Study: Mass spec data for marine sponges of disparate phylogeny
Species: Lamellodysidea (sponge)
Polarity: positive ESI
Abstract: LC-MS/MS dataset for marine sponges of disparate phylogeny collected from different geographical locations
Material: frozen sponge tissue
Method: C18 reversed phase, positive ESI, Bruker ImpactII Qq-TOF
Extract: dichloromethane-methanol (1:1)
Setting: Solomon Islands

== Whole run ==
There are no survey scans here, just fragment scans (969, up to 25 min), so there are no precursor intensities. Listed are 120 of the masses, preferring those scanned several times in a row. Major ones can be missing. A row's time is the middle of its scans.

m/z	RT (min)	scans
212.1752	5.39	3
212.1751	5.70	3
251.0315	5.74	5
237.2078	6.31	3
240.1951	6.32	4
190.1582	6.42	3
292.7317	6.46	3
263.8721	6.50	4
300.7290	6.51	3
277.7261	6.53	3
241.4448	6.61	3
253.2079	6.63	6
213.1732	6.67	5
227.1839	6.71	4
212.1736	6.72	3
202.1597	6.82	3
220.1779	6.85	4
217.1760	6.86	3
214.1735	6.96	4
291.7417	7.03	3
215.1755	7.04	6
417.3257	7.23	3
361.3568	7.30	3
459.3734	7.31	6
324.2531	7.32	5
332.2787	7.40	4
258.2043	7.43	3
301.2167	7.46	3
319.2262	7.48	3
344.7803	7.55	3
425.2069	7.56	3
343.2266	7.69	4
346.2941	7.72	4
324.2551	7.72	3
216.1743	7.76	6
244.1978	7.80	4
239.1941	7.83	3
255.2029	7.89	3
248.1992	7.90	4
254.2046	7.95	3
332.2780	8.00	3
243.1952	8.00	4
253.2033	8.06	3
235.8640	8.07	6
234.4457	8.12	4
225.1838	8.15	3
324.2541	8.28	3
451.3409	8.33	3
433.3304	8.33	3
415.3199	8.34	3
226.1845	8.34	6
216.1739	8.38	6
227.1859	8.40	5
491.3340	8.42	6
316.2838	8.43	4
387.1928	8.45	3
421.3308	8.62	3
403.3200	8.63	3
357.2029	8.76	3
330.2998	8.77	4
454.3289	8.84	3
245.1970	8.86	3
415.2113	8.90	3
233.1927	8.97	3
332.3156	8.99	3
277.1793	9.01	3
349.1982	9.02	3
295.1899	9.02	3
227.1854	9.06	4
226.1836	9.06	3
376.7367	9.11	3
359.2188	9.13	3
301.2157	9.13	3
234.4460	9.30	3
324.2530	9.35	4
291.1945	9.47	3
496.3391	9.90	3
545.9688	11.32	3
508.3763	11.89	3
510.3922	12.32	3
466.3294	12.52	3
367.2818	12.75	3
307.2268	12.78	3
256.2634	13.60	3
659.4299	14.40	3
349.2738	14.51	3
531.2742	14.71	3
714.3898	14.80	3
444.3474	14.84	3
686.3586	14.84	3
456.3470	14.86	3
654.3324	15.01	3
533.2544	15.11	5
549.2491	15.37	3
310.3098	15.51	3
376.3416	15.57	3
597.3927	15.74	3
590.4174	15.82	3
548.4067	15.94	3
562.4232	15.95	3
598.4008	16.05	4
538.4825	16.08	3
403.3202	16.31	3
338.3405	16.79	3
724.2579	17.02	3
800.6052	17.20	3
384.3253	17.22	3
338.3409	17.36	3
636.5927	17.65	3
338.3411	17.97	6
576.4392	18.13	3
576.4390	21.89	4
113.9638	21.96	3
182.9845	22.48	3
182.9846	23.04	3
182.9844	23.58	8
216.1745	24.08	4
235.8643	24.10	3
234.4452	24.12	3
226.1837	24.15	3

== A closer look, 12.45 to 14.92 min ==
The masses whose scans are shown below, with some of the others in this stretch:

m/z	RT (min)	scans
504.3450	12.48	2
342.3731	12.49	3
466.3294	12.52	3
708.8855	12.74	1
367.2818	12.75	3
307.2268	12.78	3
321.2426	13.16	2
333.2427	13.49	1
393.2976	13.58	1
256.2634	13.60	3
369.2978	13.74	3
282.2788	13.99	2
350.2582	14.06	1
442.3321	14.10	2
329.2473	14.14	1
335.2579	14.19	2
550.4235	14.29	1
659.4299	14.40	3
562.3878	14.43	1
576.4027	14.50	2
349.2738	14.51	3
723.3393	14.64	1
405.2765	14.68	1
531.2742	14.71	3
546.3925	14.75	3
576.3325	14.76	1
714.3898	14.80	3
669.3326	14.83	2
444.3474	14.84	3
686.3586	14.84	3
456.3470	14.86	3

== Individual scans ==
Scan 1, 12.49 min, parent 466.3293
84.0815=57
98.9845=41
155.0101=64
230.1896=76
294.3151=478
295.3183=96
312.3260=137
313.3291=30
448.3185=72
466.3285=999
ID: C23H49NO6P+; most likely C23H48NO6P as [M+H]+. No structure assigned. (p = 0.94). Class: Glycerophospholipids.
Ranked candidates for C23H48NO6P [M+H]+: 0.09 CCCCCCCCC=CCCCCCCCCNCCOP(=O)(O)OCC(O)CO (in silico); 0.91 none of these
Assigned peaks: 466.3285: C23H49NO6P+ (precursor); 448.3185: C23H47NO5P+ loss of H2O; 312.3260: C20H42NO+; 294.3151: C20H40N+; 155.0101: C3H8O5P+; 98.9845: H4O4P+; 84.0815: C5H10N+

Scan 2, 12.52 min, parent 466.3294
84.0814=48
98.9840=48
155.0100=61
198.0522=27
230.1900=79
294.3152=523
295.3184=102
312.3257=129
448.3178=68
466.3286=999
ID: C23H49NO6P+; most likely C23H48NO6P as [M+H]+. No structure assigned. (p = 0.94). Class: Glycerophospholipids.
Ranked candidates for C23H48NO6P [M+H]+: 0.09 CCCCCCCCC=CCCCCCCCCNCCOP(=O)(O)OCC(O)CO (in silico); 0.91 none of these
Assigned peaks: 466.3286: C23H49NO6P+ (precursor); 448.3178: C23H47NO5P+ loss of H2O; 312.3257: C20H42NO+; 294.3152: C20H40N+; 198.0522: C5H13NO5P+; 155.0100: C3H8O5P+; 98.9840: H4O4P+; 84.0814: C5H10N+

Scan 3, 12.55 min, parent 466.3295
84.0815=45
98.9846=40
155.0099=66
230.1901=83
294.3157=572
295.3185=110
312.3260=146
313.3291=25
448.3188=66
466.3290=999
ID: C23H49NO6P+; most likely C23H48NO6P as [M+H]+. No structure assigned. (p = 0.95). Class: Glycerophospholipids.
Ranked candidates for C23H48NO6P [M+H]+: 0.09 CCCCCCCCC=CCCCCCCCCNCCOP(=O)(O)OCC(O)CO (in silico); 0.91 none of these
Assigned peaks: 466.3290: C23H49NO6P+ (precursor); 448.3188: C23H47NO5P+ loss of H2O; 312.3260: C20H42NO+; 294.3157: C20H40N+; 155.0099: C3H8O5P+; 98.9846: H4O4P+; 84.0815: C5H10N+

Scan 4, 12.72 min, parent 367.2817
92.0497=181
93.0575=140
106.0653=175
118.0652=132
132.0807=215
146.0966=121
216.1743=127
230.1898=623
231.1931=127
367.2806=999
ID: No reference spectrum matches. No formula scored well. Small ions: 118.0652 C8H8N+, 106.0653 C7H8N+, 92.0497 C6H6N+.

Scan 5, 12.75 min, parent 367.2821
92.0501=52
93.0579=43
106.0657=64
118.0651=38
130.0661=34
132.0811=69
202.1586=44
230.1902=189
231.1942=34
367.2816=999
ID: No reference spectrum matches. No formula scored well. Small ions: 118.0651 C8H8N+, 106.0657 C7H8N+, 92.0501 C6H6N+.

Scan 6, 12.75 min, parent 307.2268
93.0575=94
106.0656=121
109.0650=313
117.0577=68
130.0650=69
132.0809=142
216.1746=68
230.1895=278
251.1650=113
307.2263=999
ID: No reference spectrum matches. No formula scored well. Precursor loses C4H8 to 251.1650. Small ions: 109.0650 C7H9O+, 106.0656 C7H8N+.

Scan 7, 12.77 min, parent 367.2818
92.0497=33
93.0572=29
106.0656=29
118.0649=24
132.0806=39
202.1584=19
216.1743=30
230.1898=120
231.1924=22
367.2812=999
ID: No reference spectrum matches. No formula scored well. Small ions: 118.0649 C8H8N+, 106.0656 C7H8N+, 92.0497 C6H6N+.

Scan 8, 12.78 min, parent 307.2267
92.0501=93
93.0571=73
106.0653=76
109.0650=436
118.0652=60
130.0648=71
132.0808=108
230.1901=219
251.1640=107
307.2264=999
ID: Ion formula C19H31O3+; adduct and structure open. This scan alone may not settle the call.

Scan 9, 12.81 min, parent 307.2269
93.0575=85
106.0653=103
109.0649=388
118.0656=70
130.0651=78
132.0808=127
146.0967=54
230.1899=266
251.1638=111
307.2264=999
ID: Ion formula C19H31O3+; adduct and structure open. This scan alone may not settle the call.

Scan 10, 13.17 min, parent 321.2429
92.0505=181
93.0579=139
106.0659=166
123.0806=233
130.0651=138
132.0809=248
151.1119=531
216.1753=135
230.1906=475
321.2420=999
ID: Tentative composition C20H33O3+. This scan alone may not settle the call.

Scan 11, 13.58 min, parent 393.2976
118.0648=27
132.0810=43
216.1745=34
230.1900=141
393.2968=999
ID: Tentative composition C27H38NO+. The selected precursor is its M+1 isotope peak. (p = 0.57)

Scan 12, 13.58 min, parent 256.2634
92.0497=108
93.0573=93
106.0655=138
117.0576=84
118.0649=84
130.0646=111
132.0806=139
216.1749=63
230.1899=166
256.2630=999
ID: Tentative composition C16H34NO+.

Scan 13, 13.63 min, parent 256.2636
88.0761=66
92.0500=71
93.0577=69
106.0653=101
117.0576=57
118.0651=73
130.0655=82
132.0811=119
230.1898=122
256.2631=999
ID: C16H34NO+; most likely C16H33NO as [M+H]+. No structure assigned.

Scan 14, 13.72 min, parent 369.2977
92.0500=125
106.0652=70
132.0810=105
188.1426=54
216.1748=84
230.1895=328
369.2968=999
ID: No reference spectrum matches. No formula scored well. Small ions: 106.0652 C7H8N+, 92.0500 C6H6N+.

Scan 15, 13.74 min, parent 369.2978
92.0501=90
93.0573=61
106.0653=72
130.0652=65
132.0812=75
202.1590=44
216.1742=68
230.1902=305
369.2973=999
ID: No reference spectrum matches. No formula scored well. Small ions: 106.0653 C7H8N+, 92.0501 C6H6N+.

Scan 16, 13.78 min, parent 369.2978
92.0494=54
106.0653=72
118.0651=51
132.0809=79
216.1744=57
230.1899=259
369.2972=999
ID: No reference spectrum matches. No formula scored well. Small ions: 118.0651 C8H8N+, 106.0653 C7H8N+, 92.0494 C6H6N+.

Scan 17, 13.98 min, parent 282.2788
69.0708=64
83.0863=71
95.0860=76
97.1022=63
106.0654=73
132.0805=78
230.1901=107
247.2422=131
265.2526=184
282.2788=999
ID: Tentatively the lipid FA 18:1 amide (C18H35NO, [M+H]+). (p = 0.55).
Assigned peaks: 282.2788: C18H36NO+ (precursor); 265.2526: C18H33O+ loss of NH3; 247.2422: C18H31+ loss of H2O + NH3; 95.0860: C7H11+; 83.0863: C6H11+; 69.0708: C5H9+

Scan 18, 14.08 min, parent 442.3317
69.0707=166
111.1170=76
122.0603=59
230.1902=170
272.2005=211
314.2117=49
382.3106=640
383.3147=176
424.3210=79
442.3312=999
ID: C28H44NO3+; most likely C28H43NO3 as [M+H]+. No structure assigned. (p = 0.79).
Assigned peaks: 442.3312: C28H44NO3+ (precursor); 424.3210: C28H42NO2+ loss of H2O; 382.3106: C26H40NO+ loss of C2H4O2; 314.2117: C20H28NO2+; 272.2005: C18H26NO+; 122.0603: C7H8NO+; 111.1170: C8H15+; 69.0707: C5H9+

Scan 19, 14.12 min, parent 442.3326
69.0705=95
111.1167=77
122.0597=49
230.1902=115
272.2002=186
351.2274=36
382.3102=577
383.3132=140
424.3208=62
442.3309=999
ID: C28H44NO3+; most likely C28H43NO3 as [M+H]+. No structure assigned. (p = 0.79).
Assigned peaks: 442.3309: C28H44NO3+ (precursor); 424.3208: C28H42NO2+ loss of H2O; 382.3102: C26H40NO+ loss of C2H4O2; 272.2002: C18H26NO+; 122.0597: C7H8NO+; 111.1167: C8H15+; 69.0705: C5H9+

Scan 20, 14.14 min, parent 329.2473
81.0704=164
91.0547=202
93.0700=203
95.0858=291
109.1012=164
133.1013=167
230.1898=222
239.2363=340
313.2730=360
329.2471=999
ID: Ion formula C22H33O2+; adduct and structure open. (p = 1.00).
Assigned peaks: 329.2471: C22H33O2+ (precursor); 109.1012: C8H13+; 95.0858: C7H11+; 93.0700: C7H9+; 91.0547: C7H7+; 81.0704: C6H9+

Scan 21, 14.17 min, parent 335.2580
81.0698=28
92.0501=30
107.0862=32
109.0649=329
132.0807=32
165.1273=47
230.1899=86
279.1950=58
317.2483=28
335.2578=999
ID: Ion formula C21H35O3+; adduct and structure open. (p = 0.99).
Assigned peaks: 335.2578: C21H35O3+ (precursor); 317.2483: C21H33O2+ loss of H2O; 279.1950: C17H27O3+ loss of C4H8; 165.1273: C11H17O+; 109.0649: C7H9O+; 107.0862: C8H11+; 81.0698: C6H9+

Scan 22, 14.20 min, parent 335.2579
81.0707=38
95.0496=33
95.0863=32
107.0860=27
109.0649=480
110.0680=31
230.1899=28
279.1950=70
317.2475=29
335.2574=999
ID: Ion formula C21H35O3+; adduct and structure open. (p = 1.00).
Assigned peaks: 335.2574: C21H35O3+ (precursor); 317.2475: C21H33O2+ loss of H2O; 279.1950: C17H27O3+ loss of C4H8; 109.0649: C7H9O+; 107.0860: C8H11+; 95.0863: C7H11+; 95.0496: C6H7O+; 81.0707: C6H9+

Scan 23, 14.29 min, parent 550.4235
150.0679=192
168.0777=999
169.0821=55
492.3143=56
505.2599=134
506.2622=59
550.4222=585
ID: Tentative composition C29H61NO6P+. (p = 0.88).
Ranked candidates: 0.20 CCCCCCCCCCCCCCCCCCOCC(COP(=O)(O)CCCN(C)C)OC(=O)CC as [M+H]+; 0.06 CCCCCCCCCCCCCCCCCOCC(COP(=O)(O)CC[N+](C)(C)C)OC(=O)CCC as [M]+; 0.05 CCCCCCCCCCCCC(CC)CCOCC(COP(=O)(O)CC[N+](C)(C)C)OC(=O)CCC as [M]+; 0.05 CCCCCCCCCCCCCCC(C)COCC(COP(=O)(O)CC[N+](C)(C)C)OC(=O)CCC as [M]+; 0.04 CCCCCCCCCCCCC(CC)CCOCC(COP(=O)([O-])CC[N+](C)(C)C)OC(=O)CCC as [M+H]+; 0.60 none of these
Assigned peaks: 550.4222: C29H61NO6P+ (precursor); 168.0777: C5H15NO3P+

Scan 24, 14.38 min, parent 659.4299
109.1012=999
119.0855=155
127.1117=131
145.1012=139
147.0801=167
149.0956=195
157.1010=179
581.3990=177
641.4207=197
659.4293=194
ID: [M+H]+, C42H58O6, CC(=O)OC1CC(C)(C)C(=C=CC(C)=CC=CC(C)=CC=CC=C(C)C=CC=C(C)C(=O)CC23OC2(C)CC(O)CC3(C)C)C(C)(O)C1, Fucoxanthin [level 2]. Class: Lipids and lipid-like molecules / Prenol lipids.
Assigned peaks: 659.4293: C42H59O6+ (precursor); 157.1010: C12H13+; 149.0956: C10H13O+; 147.0801: C10H11O+; 145.1012: C11H13+; 127.1117: C8H15O+; 119.0855: C9H11+; 109.1012: C8H13+

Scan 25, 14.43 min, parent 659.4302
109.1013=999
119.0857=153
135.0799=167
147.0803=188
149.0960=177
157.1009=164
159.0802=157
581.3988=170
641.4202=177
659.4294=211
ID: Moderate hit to Fucoxanthin, C1(=C=CC(C)=CC=CC(C)=CC=CC=C(C)C=CC=C(C)C(=O)CC23OC2(C)CC(O)CC3(C)C)C(C)(C)CC(OC(C)=O)CC1(C)O; C42H58O6 as [M+H]+. The formula is firmer than the structure. Compound class: Lipids and lipid-like molecules > Prenol lipids.
Assigned peaks: 659.4294: C42H59O6+ (precursor); 159.0802: C11H11O+; 157.1009: C12H13+; 149.0960: C10H13O+; 147.0803: C10H11O+; 135.0799: C9H11O+; 119.0857: C9H11+; 109.1013: C8H13+

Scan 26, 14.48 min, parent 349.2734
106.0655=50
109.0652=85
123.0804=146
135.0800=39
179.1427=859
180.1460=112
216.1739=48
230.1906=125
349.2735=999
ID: [M+H]+ of C22H36O3; a weak lead is 12,15-Epoxy-13,14-dimethyleicosa-10,12,14-trienoic acid, CCCCCc1oc(C=CCCCCCCCCC(=O)O)c(C)c1C or something close to it. (p = 0.51).
Ranked candidates for C22H36O3 [M+H]+: 0.37 12,15-Epoxy-13,14-dimethyleicosa-10,12,14-trienoic acid, CCCCCc1oc(C=CCCCCCCCCC(=O)O)c(C)c1C; 0.04 10-(4-octylfuran-3-yl)dec-8-enoic acid, CCCCCCCCc1cocc1CC=CCCCCCCC(=O)O; 0.59 none of these
Assigned peaks: 349.2735: C22H37O3+ (precursor); 179.1427: C12H19O+; 135.0800: C9H11O+; 123.0804: C8H11O+; 109.0652: C7H9O+

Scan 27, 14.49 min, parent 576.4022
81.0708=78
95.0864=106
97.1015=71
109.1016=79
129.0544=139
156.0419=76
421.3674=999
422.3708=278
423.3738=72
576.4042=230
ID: Tentative composition C30H59NO7P+. (p = 0.61).
Assigned peaks: 576.4042: C30H59NO7P+ (precursor); 421.3674: C27H49O3+; 156.0419: C3H11NO4P+; 129.0544: C6H9O3+; 109.1016: C8H13+; 97.1015: C7H13+; 95.0864: C7H11+; 81.0708: C6H9+

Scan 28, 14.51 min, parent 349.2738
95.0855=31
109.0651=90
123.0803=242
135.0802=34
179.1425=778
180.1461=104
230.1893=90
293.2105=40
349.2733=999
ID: [M+H]+ of C22H36O3; a weak lead is 12,15-Epoxy-13,14-dimethyleicosa-10,12,14-trienoic acid, CCCCCc1oc(C=CCCCCCCCCC(=O)O)c(C)c1C or something close to it. (p = 0.51).
Ranked candidates for C22H36O3 [M+H]+: 0.37 12,15-Epoxy-13,14-dimethyleicosa-10,12,14-trienoic acid, CCCCCc1oc(C=CCCCCCCCCC(=O)O)c(C)c1C; 0.04 10-(4-octylfuran-3-yl)dec-8-enoic acid, CCCCCCCCc1cocc1CC=CCCCCCCC(=O)O; 0.59 none of these
Assigned peaks: 349.2733: C22H37O3+ (precursor); 293.2105: C18H29O3+ loss of C4H8; 179.1425: C12H19O+; 135.0802: C9H11O+; 123.0803: C8H11O+; 109.0651: C7H9O+; 95.0855: C7H11+

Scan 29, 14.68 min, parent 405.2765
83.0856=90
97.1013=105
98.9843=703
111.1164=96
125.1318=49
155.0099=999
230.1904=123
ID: Tentative composition C21H42O5P+. (p = 0.60).
Ranked candidates for C21H41O5P [M+H]+: 0.18 1-o-(9z-octadecenyl)-glycero-2,3-cyclic-phosphate, CCCCCCCCC=CCCCCCCCCOCC1COP(=O)(O)O1; 0.82 none of these
Assigned peaks: 155.0099: C3H8O5P+; 125.1318: C9H17+; 111.1164: C8H15+; 98.9843: H4O4P+; 97.1013: C7H13+; 83.0856: C6H11+

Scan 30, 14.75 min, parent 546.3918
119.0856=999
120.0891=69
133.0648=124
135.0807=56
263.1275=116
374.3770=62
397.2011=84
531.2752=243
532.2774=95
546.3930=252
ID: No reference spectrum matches. No formula scored well. Small ions: 135.0807 C9H11O+, 119.0856 C9H11+.

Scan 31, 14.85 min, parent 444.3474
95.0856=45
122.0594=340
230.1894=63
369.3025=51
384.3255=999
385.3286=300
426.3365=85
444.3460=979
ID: Tentative composition C28H46NO3+. This scan alone may not settle the call. (p = 0.89).
Assigned peaks: 444.3460: C28H46NO3+ (precursor); 426.3365: C28H44NO2+ loss of H2O; 384.3255: C26H42NO+ loss of C2H4O2; 122.0594: C7H8NO+; 95.0856: C7H11+

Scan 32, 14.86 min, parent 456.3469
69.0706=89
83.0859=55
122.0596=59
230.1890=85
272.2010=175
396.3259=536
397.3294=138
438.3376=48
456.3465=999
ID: C29H46NO3+; most likely C29H45NO3 as [M+H]+. No structure assigned. (p = 0.80).
Assigned peaks: 456.3465: C29H46NO3+ (precursor); 438.3376: C29H44NO2+ loss of H2O; 396.3259: C27H42NO+ loss of C2H4O2; 272.2010: C18H26NO+; 122.0596: C7H8NO+; 83.0859: C6H11+; 69.0706: C5H9+

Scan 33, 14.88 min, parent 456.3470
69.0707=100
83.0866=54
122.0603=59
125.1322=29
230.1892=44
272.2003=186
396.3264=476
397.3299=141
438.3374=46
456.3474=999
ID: C29H46NO3+; most likely C29H45NO3 as [M+H]+. No structure assigned. (p = 0.80).
Assigned peaks: 456.3474: C29H46NO3+ (precursor); 438.3374: C29H44NO2+ loss of H2O; 396.3264: C27H42NO+ loss of C2H4O2; 272.2003: C18H26NO+; 125.1322: C9H17+; 122.0603: C7H8NO+; 69.0707: C5H9+

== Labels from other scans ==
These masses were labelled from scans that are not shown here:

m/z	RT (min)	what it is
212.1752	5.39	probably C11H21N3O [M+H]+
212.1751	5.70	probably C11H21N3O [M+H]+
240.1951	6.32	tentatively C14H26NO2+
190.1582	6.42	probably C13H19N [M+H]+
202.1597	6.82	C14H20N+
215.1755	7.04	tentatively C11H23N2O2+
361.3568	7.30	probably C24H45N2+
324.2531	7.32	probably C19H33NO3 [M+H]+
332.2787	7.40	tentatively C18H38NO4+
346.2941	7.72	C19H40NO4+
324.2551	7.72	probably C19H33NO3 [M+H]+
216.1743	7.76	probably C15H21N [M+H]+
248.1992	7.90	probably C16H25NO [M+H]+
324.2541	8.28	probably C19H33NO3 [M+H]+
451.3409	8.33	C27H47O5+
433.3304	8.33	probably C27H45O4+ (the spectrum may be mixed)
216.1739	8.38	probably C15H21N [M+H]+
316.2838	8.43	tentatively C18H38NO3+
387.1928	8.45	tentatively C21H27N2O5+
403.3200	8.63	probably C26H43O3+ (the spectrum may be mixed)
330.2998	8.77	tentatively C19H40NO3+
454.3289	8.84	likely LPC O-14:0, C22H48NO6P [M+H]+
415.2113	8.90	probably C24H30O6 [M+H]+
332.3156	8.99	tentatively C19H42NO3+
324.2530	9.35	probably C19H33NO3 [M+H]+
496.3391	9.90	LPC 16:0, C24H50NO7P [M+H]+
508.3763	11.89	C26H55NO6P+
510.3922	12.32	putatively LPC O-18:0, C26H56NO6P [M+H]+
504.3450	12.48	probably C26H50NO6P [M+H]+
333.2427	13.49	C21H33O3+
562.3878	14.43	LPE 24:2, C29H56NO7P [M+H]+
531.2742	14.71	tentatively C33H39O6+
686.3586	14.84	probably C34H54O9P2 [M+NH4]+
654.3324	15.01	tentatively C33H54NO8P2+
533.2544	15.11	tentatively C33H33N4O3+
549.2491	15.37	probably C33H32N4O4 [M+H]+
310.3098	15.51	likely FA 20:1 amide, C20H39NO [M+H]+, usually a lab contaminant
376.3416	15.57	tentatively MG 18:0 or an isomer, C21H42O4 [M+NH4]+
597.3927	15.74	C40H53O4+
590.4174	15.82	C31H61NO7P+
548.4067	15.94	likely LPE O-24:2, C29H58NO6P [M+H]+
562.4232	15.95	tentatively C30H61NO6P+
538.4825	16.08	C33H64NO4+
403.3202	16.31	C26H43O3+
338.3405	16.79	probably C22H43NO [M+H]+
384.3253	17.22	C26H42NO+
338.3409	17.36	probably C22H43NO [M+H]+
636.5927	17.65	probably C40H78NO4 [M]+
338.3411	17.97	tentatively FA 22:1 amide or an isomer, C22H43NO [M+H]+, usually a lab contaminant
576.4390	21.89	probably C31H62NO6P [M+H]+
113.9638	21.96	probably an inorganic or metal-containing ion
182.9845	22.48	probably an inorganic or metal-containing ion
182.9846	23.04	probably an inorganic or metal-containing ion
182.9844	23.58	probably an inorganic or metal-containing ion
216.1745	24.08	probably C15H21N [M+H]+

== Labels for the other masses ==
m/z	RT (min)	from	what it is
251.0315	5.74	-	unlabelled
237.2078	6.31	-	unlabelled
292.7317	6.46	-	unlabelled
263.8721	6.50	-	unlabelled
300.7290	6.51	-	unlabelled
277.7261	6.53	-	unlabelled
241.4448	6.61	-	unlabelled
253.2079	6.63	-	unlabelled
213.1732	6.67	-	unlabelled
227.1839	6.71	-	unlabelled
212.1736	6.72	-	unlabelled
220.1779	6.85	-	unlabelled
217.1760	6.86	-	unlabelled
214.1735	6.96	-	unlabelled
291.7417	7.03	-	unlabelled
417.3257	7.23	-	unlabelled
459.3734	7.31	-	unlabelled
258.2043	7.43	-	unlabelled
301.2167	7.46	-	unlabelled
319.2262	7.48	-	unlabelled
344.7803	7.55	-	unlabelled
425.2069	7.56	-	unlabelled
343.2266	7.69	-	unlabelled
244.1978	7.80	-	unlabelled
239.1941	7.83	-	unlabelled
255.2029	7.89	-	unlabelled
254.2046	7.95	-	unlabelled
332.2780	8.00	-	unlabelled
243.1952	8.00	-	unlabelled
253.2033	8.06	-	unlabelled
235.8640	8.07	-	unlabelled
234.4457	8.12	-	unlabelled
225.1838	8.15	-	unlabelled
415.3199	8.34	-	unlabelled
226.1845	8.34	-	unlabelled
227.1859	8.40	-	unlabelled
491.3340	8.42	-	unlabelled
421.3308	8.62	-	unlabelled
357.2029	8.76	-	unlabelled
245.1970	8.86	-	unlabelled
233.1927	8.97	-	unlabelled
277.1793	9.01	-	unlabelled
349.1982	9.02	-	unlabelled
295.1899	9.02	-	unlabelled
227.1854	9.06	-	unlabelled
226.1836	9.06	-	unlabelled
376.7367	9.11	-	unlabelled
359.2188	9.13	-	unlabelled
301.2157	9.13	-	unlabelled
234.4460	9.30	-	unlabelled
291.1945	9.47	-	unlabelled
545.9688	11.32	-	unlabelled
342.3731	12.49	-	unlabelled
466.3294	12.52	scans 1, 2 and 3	probably C23H48NO6P [M+H]+
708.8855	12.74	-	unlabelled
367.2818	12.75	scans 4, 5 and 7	unlabelled
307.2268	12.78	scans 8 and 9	probably C19H31O3+
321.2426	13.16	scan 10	tentatively C20H33O3+
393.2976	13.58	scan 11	perhaps an isotope peak of C27H38NO+
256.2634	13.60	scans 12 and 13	probably C16H33NO [M+H]+
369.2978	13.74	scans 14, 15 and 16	unlabelled
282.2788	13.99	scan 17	tentatively FA 18:1 amide, C18H35NO [M+H]+, usually a lab contaminant
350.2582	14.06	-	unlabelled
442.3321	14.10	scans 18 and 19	probably C28H43NO3 [M+H]+
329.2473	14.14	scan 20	C22H33O2+
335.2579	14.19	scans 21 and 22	C21H35O3+
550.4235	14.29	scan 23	tentatively C29H61NO6P+
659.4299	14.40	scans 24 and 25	putatively Fucoxanthin, C42H58O6 [M+H]+
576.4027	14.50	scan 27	tentatively C30H59NO7P+
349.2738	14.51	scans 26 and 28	tentatively 12,15-Epoxy-13,14-dimethyleicosa-10,12,14-trienoic acid or an isomer, C22H36O3 [M+H]+
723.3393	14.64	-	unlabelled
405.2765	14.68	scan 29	tentatively C21H42O5P+
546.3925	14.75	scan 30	unlabelled
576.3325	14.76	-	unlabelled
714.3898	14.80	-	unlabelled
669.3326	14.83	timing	probably [M+H]+ of the molecule that gives 686.3586 (C34H54O9P2)
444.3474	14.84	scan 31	tentatively C28H46NO3+
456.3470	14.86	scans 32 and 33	probably C29H45NO3 [M+H]+
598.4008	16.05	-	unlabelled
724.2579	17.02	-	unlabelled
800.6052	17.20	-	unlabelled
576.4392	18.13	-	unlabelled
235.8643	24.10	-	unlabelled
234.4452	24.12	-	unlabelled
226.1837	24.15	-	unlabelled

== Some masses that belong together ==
- At 14.84 min, 2 masses probably come from one molecule, C34H54O9P2: 686.3586 [M+NH4]+ and 669.3326 [M+H]+.